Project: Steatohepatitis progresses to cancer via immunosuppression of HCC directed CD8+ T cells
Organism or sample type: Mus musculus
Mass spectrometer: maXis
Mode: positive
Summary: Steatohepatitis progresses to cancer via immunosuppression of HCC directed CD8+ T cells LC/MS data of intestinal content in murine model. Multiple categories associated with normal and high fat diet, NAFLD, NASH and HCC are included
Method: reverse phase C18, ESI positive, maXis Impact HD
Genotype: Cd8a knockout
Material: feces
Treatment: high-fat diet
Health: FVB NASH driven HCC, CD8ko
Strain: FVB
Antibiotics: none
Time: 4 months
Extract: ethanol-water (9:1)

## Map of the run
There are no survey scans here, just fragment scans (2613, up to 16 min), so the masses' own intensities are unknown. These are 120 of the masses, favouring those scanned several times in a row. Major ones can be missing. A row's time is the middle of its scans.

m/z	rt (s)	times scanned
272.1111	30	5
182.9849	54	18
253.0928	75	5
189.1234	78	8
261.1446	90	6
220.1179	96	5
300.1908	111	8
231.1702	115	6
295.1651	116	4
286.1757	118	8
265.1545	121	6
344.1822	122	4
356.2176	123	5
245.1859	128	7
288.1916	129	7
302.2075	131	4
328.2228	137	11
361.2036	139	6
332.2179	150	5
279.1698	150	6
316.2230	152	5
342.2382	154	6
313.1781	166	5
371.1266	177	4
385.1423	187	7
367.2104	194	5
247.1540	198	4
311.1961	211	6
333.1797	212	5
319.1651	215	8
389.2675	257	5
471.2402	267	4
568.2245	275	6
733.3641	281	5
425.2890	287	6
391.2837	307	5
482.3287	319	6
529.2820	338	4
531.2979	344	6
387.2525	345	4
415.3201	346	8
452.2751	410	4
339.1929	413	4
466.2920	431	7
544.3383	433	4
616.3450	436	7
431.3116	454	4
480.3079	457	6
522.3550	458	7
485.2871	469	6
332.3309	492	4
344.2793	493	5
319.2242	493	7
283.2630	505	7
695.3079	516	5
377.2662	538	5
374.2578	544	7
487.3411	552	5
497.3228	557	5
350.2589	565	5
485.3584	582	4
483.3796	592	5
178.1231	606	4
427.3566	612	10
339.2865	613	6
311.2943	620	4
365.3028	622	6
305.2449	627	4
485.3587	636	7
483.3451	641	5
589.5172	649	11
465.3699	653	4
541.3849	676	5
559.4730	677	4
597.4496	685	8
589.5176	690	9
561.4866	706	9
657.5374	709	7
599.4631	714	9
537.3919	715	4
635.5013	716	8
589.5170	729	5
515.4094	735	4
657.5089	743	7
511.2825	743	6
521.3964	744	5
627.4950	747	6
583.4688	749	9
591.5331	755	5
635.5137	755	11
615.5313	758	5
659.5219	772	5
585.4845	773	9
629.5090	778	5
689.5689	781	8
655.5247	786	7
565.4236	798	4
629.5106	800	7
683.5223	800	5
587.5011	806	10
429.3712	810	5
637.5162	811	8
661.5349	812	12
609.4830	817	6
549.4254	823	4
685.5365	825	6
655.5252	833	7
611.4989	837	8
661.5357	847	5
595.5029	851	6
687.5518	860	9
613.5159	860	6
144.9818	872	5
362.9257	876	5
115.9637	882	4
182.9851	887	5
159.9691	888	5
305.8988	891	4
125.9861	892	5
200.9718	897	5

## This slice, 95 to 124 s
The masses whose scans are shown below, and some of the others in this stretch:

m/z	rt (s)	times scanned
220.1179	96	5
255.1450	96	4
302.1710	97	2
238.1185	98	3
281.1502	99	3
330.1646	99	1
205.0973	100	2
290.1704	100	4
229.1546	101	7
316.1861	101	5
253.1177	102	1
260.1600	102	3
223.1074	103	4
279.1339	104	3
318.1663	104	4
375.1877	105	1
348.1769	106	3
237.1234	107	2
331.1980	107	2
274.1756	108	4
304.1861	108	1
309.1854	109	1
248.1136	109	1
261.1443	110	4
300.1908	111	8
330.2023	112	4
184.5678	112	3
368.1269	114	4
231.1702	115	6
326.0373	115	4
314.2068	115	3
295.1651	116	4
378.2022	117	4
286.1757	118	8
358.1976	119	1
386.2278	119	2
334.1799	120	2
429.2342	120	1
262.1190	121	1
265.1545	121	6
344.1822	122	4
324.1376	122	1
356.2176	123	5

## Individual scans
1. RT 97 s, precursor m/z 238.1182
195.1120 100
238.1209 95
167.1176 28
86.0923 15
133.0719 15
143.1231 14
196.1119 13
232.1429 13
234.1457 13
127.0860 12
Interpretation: Losses from the precursor: HNCO to 195.1120. Small ions: 167.1176 C9H15N2O+.

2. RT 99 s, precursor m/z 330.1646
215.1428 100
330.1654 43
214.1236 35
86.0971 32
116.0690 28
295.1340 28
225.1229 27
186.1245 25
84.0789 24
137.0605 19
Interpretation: Best ion formula, uncertain: C14H24N3O6+. This scan alone may not settle the call.

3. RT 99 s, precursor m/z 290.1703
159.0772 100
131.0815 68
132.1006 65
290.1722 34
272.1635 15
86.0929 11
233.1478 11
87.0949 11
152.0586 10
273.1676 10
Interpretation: Likely formula C12H23N3O5 ([M+H]+, ion C12H24N3O5+). This scan alone may not settle the call.
Peak assignments:
- 131.0815: C5H11N2O2+ (loss of C7H13NO3)
- 152.0586: C7H8N2O2+•
- 159.0772: C6H11N2O3+ (loss of C6H13NO2)

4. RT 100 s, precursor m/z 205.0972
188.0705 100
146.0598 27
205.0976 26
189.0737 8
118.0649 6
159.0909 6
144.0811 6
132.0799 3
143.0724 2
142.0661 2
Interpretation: [M+H]+, C11H12N2O2, NC(Cc1c[nH]c2ccccc12)C(=O)O, Tryptophan [level 2] Alternative with the same formula: O=C(O)CNCc1c[nH]c2ccccc12.
Peak assignments:
- 118.0649: C8H8N+ (loss of C3H5NO2)
- 132.0799: C9H10N+ (loss of C2H3NO2)
- 144.0811: C10H10N+ (loss of CH3NO2)
- 146.0598: C9H8NO+ (loss of C2H5NO)
- 159.0909: C10H11N2+ (loss of CH2O2)
- 188.0705: C11H10NO2+ (loss of NH3)
- 205.0976: C11H13N2O2+ precursor

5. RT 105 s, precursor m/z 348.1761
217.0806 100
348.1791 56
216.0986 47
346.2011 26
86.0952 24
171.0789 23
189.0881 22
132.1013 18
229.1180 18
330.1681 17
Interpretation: Not annotated.

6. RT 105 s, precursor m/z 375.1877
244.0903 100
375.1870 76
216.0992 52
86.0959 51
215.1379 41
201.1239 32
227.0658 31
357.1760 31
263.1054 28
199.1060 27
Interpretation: Likely formula C15H26N4O7 ([M+H]+, ion C15H27N4O7+). This scan alone may not settle the call.
Peak assignments:
- 86.0959: C5H12N+
- 201.1239: C9H17N2O3+ (loss of C6H10N2O4)
- 227.0658: C9H11N2O5+ (loss of C6H16N2O2)
- 357.1760: C15H25N4O6+ (loss of H2O)
- 375.1870: C15H27N4O7+ precursor

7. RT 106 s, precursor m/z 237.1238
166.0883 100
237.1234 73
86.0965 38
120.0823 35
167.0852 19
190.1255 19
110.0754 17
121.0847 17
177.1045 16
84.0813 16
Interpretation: The ion is C12H17N2O3+. This scan alone may not settle the call.

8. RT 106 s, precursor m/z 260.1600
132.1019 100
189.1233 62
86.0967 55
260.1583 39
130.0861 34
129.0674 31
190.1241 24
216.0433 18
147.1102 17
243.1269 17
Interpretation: Likely formula C11H21N3O4 ([M+H]+, ion C11H22N3O4+). Class: Carboxylic acids and derivatives.
Possible structures for C11H21N3O4 [M+H]+ (probability):
- Ala-Gly-Ile, CCC(C)C(NC(=O)CNC(=O)C(C)N)C(=O)O (6%)
- Ala-Gly-Leu, CC(C)CC(NC(=O)CNC(=O)C(C)N)C(=O)O (4%)
- Gln-Leu, CC(C)CC(NC(=O)C(N)CCC(N)=O)C(=O)O (4%)
- other (86%)
Peak assignments:
- 86.0967: C5H12N+ (loss of C6H10N2O4)
- 130.0861: C6H12NO2+ (loss of C5H10N2O2)
- 132.1019: C6H14NO2+ (loss of C5H8N2O2)
- 189.1233: C8H17N2O3+ (loss of C3H5NO)
- 260.1583: C11H22N3O4+ precursor

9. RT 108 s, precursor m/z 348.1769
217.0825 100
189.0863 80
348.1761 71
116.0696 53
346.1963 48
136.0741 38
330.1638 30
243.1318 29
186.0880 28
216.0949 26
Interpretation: Best ion formula, uncertain: C14H26N3O7+. This scan alone may not settle the call.

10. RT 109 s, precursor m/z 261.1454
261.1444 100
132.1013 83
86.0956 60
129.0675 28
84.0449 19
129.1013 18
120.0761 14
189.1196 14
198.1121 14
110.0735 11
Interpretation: [M+H]+ of C11H20N2O5; a weak lead is gamma-Glutamylleucine, CC(C)CC(NC(=O)CCC(N)C(=O)O)C(=O)O or something close to it. Class: Carboxylic acids and derivatives. This scan alone may not settle the call.
Possible structures for C11H20N2O5 [M+H]+ (probability):
- gamma-Glutamylleucine, CC(C)CC(NC(=O)CCC(N)C(=O)O)C(=O)O (30%)
- gamma-Glu-Ile, CCC(C)C(NC(=O)CCC(N)C(=O)O)C(=O)O (23%)
- 2-[[(4S)-4-amino-4-carboxybutanoyl]amino]hexanoic acid, CCCCC(NC(=O)CCC(N)C(=O)O)C(=O)O (3%)
- other (44%)
Peak assignments:
- 84.0449: C4H6NO+ (loss of C7H15NO4)
- 86.0956: C5H12N+ (loss of C6H9NO5)
- 129.1013: C6H13N2O+ (loss of C5H8O4)
- 132.1013: C6H14NO2+ (loss of C5H7NO3)
- 198.1121: C10H16NO3+ (loss of CH5NO2)
- 261.1444: C11H21N2O5+ precursor

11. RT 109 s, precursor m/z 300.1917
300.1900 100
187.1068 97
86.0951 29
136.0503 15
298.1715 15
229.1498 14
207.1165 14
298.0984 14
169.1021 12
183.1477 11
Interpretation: Likely formula C14H25N3O4 ([M+H]+, ion C14H26N3O4+).
Possible structures for C14H25N3O4 [M+H]+ (probability):
- Ile-Pro-Ala, CCC(C)C(N)C(=O)N1CCCC1C(=O)NC(C)C(=O)O (37%)
- Leu-Pro-Ala, CC(C)CC(N)C(=O)N1CCCC1C(=O)NC(C)C(=O)O (18%)
- other (45%)
Peak assignments:
- 136.0503: C6H6N3O+
- 169.1021: C13H13+
- 187.1068: C8H15N2O3+ (loss of C6H11NO)
- 300.1900: C14H26N3O4+ precursor

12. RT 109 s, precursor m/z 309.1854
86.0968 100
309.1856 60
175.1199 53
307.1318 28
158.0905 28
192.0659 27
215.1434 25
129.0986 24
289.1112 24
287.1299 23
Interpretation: Small ions: 86.0968 C5H12N+. Commonly read as 86.0968 (leucine or isoleucine immonium), though other structures fit.

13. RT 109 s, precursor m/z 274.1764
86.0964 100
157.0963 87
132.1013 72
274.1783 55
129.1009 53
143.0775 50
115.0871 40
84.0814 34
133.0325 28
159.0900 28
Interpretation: Small ions: 115.0871 C5H11N2O+, 86.0964 C5H12N+, 84.0814 C5H10N+. Commonly read as 86.0964 (leucine or isoleucine immonium), 84.0814 (lysine or pipecolate immonium), though other structures fit.

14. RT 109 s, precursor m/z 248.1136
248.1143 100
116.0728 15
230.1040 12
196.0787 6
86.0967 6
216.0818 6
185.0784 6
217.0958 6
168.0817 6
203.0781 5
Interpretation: Losses from the precursor: H2O to 230.1040. Small ions: 86.0967 C5H12N+. Commonly read as 86.0967 (leucine or isoleucine immonium), though other structures fit.

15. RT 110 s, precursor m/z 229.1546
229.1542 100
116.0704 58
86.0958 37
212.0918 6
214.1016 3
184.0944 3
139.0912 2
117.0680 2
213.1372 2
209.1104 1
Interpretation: [M+H]+ of C11H20N2O3; a weak lead is H-Ile-Pro-OH, CCC(C)C(N)C(=O)N1CCCC1C(=O)O or something close to it. Class: Carboxylic acids and derivatives.
Possible structures for C11H20N2O3 [M+H]+ (probability):
- H-Ile-Pro-OH, CCC(C)C(N)C(=O)N1CCCC1C(=O)O (21%)
- Leucylproline, CC(C)CC(N)C(=O)N1CCCC1C(=O)O (9%)
- other (70%)
Peak assignments:
- 86.0958: C5H12N+ (loss of C6H9NO3)
- 116.0704: C5H10NO2+ (loss of C6H11NO)
- 229.1542: C11H21N2O3+ precursor

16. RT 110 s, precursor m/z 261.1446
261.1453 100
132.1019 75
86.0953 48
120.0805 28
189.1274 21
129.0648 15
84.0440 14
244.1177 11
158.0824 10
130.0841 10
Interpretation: [M+H]+ of C11H20N2O5; a weak lead is gamma-Glutamylleucine, CC(C)CC(NC(=O)CCC(N)C(=O)O)C(=O)O or something close to it. Class: Carboxylic acids and derivatives.
Possible structures for C11H20N2O5 [M+H]+ (probability):
- gamma-Glutamylleucine, CC(C)CC(NC(=O)CCC(N)C(=O)O)C(=O)O (41%)
- gamma-Glu-Ile, CCC(C)C(NC(=O)CCC(N)C(=O)O)C(=O)O (24%)
- Glu-Leu, CC(C)CC(NC(=O)C(N)CCC(=O)O)C(=O)O (3%)
- other (32%)
Peak assignments:
- 84.0440: C4H6NO+ (loss of C7H15NO4)
- 120.0805: C8H10N+
- 129.0648: C5H9N2O2+ (loss of C6H12O3)
- 132.1019: C6H14NO2+ (loss of C5H7NO3)
- 244.1177: C11H18NO5+ (loss of NH3)
- 261.1453: C11H21N2O5+ precursor

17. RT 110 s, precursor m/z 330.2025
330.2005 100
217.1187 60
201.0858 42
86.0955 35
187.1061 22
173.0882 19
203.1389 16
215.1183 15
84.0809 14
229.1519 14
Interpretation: Best ion formula, uncertain: C15H28N3O5+. This scan alone may not settle the call.

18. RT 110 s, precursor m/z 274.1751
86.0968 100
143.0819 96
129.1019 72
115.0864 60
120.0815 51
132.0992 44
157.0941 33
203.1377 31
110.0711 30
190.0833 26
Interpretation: Small ions: 143.0819 C6H11N2O2+, 129.1019 C6H13N2O+, 115.0864 C5H11N2O+, 110.0711 C5H8N3+, 86.0968 C5H12N+. Commonly read as 110.0711 (histidine immonium), 86.0968 (leucine or isoleucine immonium), though other structures fit.

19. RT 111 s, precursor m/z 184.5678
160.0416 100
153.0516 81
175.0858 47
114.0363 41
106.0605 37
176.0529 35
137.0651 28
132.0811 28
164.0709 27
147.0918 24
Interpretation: Not annotated.

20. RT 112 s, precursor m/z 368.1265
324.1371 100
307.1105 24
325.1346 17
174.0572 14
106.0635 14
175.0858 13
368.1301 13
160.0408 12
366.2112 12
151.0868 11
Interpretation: Likely formula C16H21N3O5S ([M+H]+, ion C16H22N3O5S+). Class: Carboxylic acids and derivatives.
Possible structures for C16H21N3O5S [M+H]+ (probability):
- CC1(C)SC(C(NC(=O)C(N)c2ccccc2)C(=O)O)NC1C(=O)O (51%)
- other (49%)
Peak assignments:
- 151.0868: C8H11N2O+
- 175.0858: C10H11N2O+ (loss of C6H11NO4S)
- 307.1105: C15H19N2O3S+ (loss of CH3NO2)
- 324.1371: C15H22N3O3S+ (loss of CO2)
- 368.1301: C16H22N3O5S+ precursor

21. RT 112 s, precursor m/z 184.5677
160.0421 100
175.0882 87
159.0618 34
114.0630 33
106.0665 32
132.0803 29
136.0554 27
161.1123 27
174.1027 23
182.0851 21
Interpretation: No confident match or formula.

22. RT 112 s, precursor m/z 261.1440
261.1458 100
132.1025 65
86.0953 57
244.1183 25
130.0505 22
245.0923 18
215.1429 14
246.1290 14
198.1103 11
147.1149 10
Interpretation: [M+H]+ of C11H20N2O5; a weak lead is gamma-Glutamylleucine, CC(C)CC(NC(=O)CCC(N)C(=O)O)C(=O)O or something close to it.

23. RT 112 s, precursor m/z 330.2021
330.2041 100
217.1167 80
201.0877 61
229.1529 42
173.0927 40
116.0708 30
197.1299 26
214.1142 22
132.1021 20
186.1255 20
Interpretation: Best ion formula, uncertain: C15H28N3O5+. This scan alone may not settle the call.

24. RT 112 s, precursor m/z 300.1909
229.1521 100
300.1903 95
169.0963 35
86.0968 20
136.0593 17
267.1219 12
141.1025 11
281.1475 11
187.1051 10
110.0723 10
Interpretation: Best ion formula, uncertain: C14H26N3O4+.

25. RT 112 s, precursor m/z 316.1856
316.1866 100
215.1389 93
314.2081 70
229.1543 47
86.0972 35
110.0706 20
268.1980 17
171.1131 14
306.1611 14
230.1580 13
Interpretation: Likely formula C14H25N3O5 ([M+H]+, ion C14H26N3O5+). This scan alone may not settle the call.
Peak assignments:
- 86.0972: C5H12N+
- 110.0706: C5H8N3+
- 171.1131: C8H15N2O2+ (loss of C6H11NO3)
- 215.1389: C10H19N2O3+ (loss of C4H7NO2)
- 229.1543: C11H21N2O3+ (loss of C3H5NO2)
- 316.1866: C14H26N3O5+ precursor

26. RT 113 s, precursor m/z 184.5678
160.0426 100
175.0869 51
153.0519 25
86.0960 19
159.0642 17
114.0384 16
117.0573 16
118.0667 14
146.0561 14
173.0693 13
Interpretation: Unassigned.

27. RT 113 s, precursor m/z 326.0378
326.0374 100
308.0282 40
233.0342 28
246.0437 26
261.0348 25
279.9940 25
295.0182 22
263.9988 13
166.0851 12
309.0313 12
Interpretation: Best ion formula, uncertain: C11H12N5O3S2+. This scan alone may not settle the call.

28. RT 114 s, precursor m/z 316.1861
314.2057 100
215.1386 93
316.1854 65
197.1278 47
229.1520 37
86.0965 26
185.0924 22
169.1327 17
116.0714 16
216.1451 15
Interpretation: Best ion formula, uncertain: C14H26N3O5+.
Peak assignments:
- 86.0965: C5H12N+
- 116.0714: C5H10NO2+
- 169.1327: C9H17N2O+ (loss of C5H9NO4)
- 185.0924: C8H13N2O3+ (loss of C6H13NO2)
- 197.1278: C10H17N2O2+ (loss of C4H9NO3)
- 215.1386: C10H19N2O3+ (loss of C4H7NO2)
- 316.1854: C14H26N3O5+ precursor

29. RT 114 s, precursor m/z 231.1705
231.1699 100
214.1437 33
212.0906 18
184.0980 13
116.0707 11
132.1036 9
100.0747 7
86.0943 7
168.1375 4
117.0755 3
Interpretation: Likely formula C11H22N2O3 ([M+H]+, ion C11H23N2O3+). Class: Carboxylic acids and derivatives. This scan alone may not settle the call.
Peak assignments:
- 100.0747: C5H10NO+ (loss of C6H13NO2)
- 116.0707: C5H10NO2+ (loss of C6H13NO)
- 168.1375: C10H18NO+ (loss of CH5NO2)
- 214.1437: C11H20NO3+ (loss of NH3)
- 231.1699: C11H23N2O3+ precursor

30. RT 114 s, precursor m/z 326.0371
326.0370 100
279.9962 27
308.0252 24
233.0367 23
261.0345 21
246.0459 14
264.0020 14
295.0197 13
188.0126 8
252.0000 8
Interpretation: [M+H]+ of C11H11N5O3S2, probably Urothion, CSc1c(C(O)CO)sc2nc3nc(N)[nH]c(=O)c3nc12.

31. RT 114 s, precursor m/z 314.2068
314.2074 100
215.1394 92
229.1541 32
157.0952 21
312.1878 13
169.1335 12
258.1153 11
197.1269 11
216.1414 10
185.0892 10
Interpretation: Best ion formula, uncertain: C15H28N3O4+.
Possible structures for C15H27N3O4 [M+H]+ (probability):
- Val-Pro-Val, CC(C)C(N)C(=O)N1CCCC1C(=O)NC(C(=O)O)C(C)C (34%)
- CC(C)(C)C(NC(=O)COCCN)C(=O)N1CCCC1C=O (5%)
- other (61%)
Peak assignments:
- 169.1335: C9H17N2O+ (loss of C6H11NO3)
- 215.1394: C10H19N2O3+ (loss of C5H9NO)
- 229.1541: C11H21N2O3+ (loss of C4H7NO)
- 314.2074: C15H28N3O4+ precursor

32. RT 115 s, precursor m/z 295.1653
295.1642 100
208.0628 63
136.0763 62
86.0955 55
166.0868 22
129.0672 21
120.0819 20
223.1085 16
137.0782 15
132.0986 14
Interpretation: Likely formula C15H22N2O4 ([M+H]+, ion C15H23N2O4+).

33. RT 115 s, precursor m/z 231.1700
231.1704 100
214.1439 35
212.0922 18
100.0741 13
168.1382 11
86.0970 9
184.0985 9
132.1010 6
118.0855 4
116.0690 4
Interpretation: Likely formula C11H22N2O3 ([M+H]+, ion C11H23N2O3+). Class: Carboxylic acids and derivatives. This scan alone may not settle the call.
Peak assignments:
- 86.0970: C5H12N+ (loss of C6H11NO3)
- 118.0855: C5H12NO2+ (loss of C6H11NO)
- 132.1010: C6H14NO2+ (loss of C5H9NO)
- 168.1382: C10H18NO+ (loss of CH5NO2)
- 214.1439: C11H20NO3+ (loss of NH3)
- 231.1704: C11H23N2O3+ precursor

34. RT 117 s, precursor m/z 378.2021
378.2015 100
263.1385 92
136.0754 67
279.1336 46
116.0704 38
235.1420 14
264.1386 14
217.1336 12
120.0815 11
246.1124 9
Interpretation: [M+H]+ of C19H27N3O5; a weak lead is Val-Tyr-Pro, CC(C)C(N)C(=O)NC(Cc1ccc(O)cc1)C(=O)N1CCCC1C(=O)O or something close to it. Class: Carboxylic acids and derivatives.
Possible structures for C19H27N3O5 [M+H]+ (probability):
- Val-Tyr-Pro, CC(C)C(N)C(=O)NC(Cc1ccc(O)cc1)C(=O)N1CCCC1C(=O)O (13%)
- NCCCCC(=O)NC(Cc1ccc(O)cc1)C(=O)N1CCCC1C(=O)O (in silico) (11%)
- Tyr-Val-Pro, CC(C)C(NC(=O)C(N)Cc1ccc(O)cc1)C(=O)N1CCCC1C(=O)O (7%)
- other (69%)
Peak assignments:
- 116.0704: C5H10NO2+
- 120.0815: C8H10N+
- 136.0754: C8H10NO+
- 217.1336: C13H17N2O+ (loss of C6H11NO4)
- 246.1124: C14H16NO3+ (loss of C5H12N2O2)
- 263.1385: C14H19N2O3+ (loss of C5H9NO2)
- 264.1386: C18H18NO+
- 279.1336: C14H19N2O4+ (loss of C5H9NO)
- 378.2015: C19H28N3O5+ precursor

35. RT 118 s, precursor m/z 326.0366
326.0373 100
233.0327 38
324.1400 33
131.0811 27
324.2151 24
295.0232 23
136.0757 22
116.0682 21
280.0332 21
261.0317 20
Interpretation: Best ion formula, uncertain: C11H12N5O3S2+. This scan alone may not settle the call.

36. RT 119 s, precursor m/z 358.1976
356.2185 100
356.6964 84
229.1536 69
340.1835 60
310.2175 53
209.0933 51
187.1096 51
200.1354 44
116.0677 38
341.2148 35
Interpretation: Best ion formula, uncertain: C16H28N3O6+. This scan alone may not settle the call.

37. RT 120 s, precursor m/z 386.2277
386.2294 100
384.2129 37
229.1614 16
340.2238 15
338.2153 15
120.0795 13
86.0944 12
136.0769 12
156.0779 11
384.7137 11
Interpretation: Best ion formula, uncertain: C18H32N3O6+. This scan alone may not settle the call.

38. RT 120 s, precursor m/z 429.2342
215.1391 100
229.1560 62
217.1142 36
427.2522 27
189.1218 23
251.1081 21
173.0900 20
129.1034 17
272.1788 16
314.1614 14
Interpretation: Likely formula C19H32N4O7 ([M+H]+, ion C19H33N4O7+). This scan alone may not settle the call.
Possible structures for C19H32N4O7 [M+H]+ (probability):
- CC(C)C(N)C(=O)NC(CC(=O)O)C(=O)N1CCCC1C(=O)NC(C(=O)O)C(C)C (in silico) (12%)
- CC(C)C(NC(=O)C1CCCN1C(=O)C(NC(=O)C(N)CC(=O)O)C(C)C)C(=O)O (in silico) (4%)
- other (84%)
Peak assignments:
- 215.1391: C10H19N2O3+
- 314.1614: C18H22N2O3+•

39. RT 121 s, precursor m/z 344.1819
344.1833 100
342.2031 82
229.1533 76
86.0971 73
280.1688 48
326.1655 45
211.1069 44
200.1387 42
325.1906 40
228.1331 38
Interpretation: Best ion formula, uncertain: C15H26N3O6+. This scan alone may not settle the call.

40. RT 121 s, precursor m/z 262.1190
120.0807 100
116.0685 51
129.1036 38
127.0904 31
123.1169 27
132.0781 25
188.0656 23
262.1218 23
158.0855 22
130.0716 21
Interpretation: Best ion formula, uncertain: C13H16N3O3+. This scan alone may not settle the call.

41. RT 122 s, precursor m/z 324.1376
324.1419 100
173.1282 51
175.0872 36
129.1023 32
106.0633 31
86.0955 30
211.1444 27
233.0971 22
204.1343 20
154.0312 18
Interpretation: Small ions: 173.1282 C8H17N2O2+, 129.1023 C6H13N2O+. Tentative formulas, best first: C15H22N3O3S+, score 0.22.

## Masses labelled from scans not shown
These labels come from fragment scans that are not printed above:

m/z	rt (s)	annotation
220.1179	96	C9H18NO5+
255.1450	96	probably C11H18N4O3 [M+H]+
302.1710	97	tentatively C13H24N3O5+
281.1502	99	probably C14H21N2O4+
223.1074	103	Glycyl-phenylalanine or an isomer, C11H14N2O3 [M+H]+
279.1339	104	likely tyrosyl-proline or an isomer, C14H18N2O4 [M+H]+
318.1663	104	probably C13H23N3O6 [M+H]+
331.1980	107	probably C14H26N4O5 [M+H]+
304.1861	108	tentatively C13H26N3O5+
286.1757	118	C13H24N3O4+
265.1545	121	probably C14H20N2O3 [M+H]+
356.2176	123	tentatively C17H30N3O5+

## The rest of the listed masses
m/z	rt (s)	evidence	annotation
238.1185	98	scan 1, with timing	probably [M+H-NH3]+ of the molecule that gives 255.1450 (C11H18N4O3)
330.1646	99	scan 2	tentatively C14H24N3O6+
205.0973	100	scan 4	putatively Tryptophan or an isomer, C11H12N2O2 [M+H]+
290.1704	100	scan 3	probably C12H23N3O5 [M+H]+
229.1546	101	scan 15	tentatively H-Ile-Pro-OH or an isomer, C11H20N2O3 [M+H]+
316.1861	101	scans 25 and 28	probably C14H25N3O5 [M+H]+
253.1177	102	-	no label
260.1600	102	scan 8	probably C11H21N3O4 [M+H]+
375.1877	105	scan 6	probably C15H26N4O7 [M+H]+
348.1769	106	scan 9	tentatively C14H26N3O7+
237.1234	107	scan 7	probably C12H17N2O3+
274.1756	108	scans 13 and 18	no label
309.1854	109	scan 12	no label
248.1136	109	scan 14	no label
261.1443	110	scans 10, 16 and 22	tentatively gamma-Glutamylleucine or an isomer, C11H20N2O5 [M+H]+
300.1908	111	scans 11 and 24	probably C14H25N3O4 [M+H]+
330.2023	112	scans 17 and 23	tentatively C15H28N3O5+
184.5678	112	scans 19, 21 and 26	no label
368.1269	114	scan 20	probably C16H21N3O5S [M+H]+
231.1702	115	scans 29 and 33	probably C11H22N2O3 [M+H]+
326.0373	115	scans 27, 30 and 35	likely Urothion, C11H11N5O3S2 [M+H]+
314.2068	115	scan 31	tentatively C15H28N3O4+
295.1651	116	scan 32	probably C15H22N2O4 [M+H]+
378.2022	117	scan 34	tentatively Val-Tyr-Pro or an isomer, C19H27N3O5 [M+H]+
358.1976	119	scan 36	tentatively C16H28N3O6+
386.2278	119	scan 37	tentatively C18H32N3O6+
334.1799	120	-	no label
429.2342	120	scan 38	probably C19H32N4O7 [M+H]+
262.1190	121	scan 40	tentatively C13H16N3O3+
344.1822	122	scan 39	tentatively C15H26N3O6+
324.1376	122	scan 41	no label

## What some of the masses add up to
- At 96 s, 2 masses probably come from one molecule, C11H18N4O3: 255.1450 [M+H]+ and 238.1185 [M+H-NH3]+.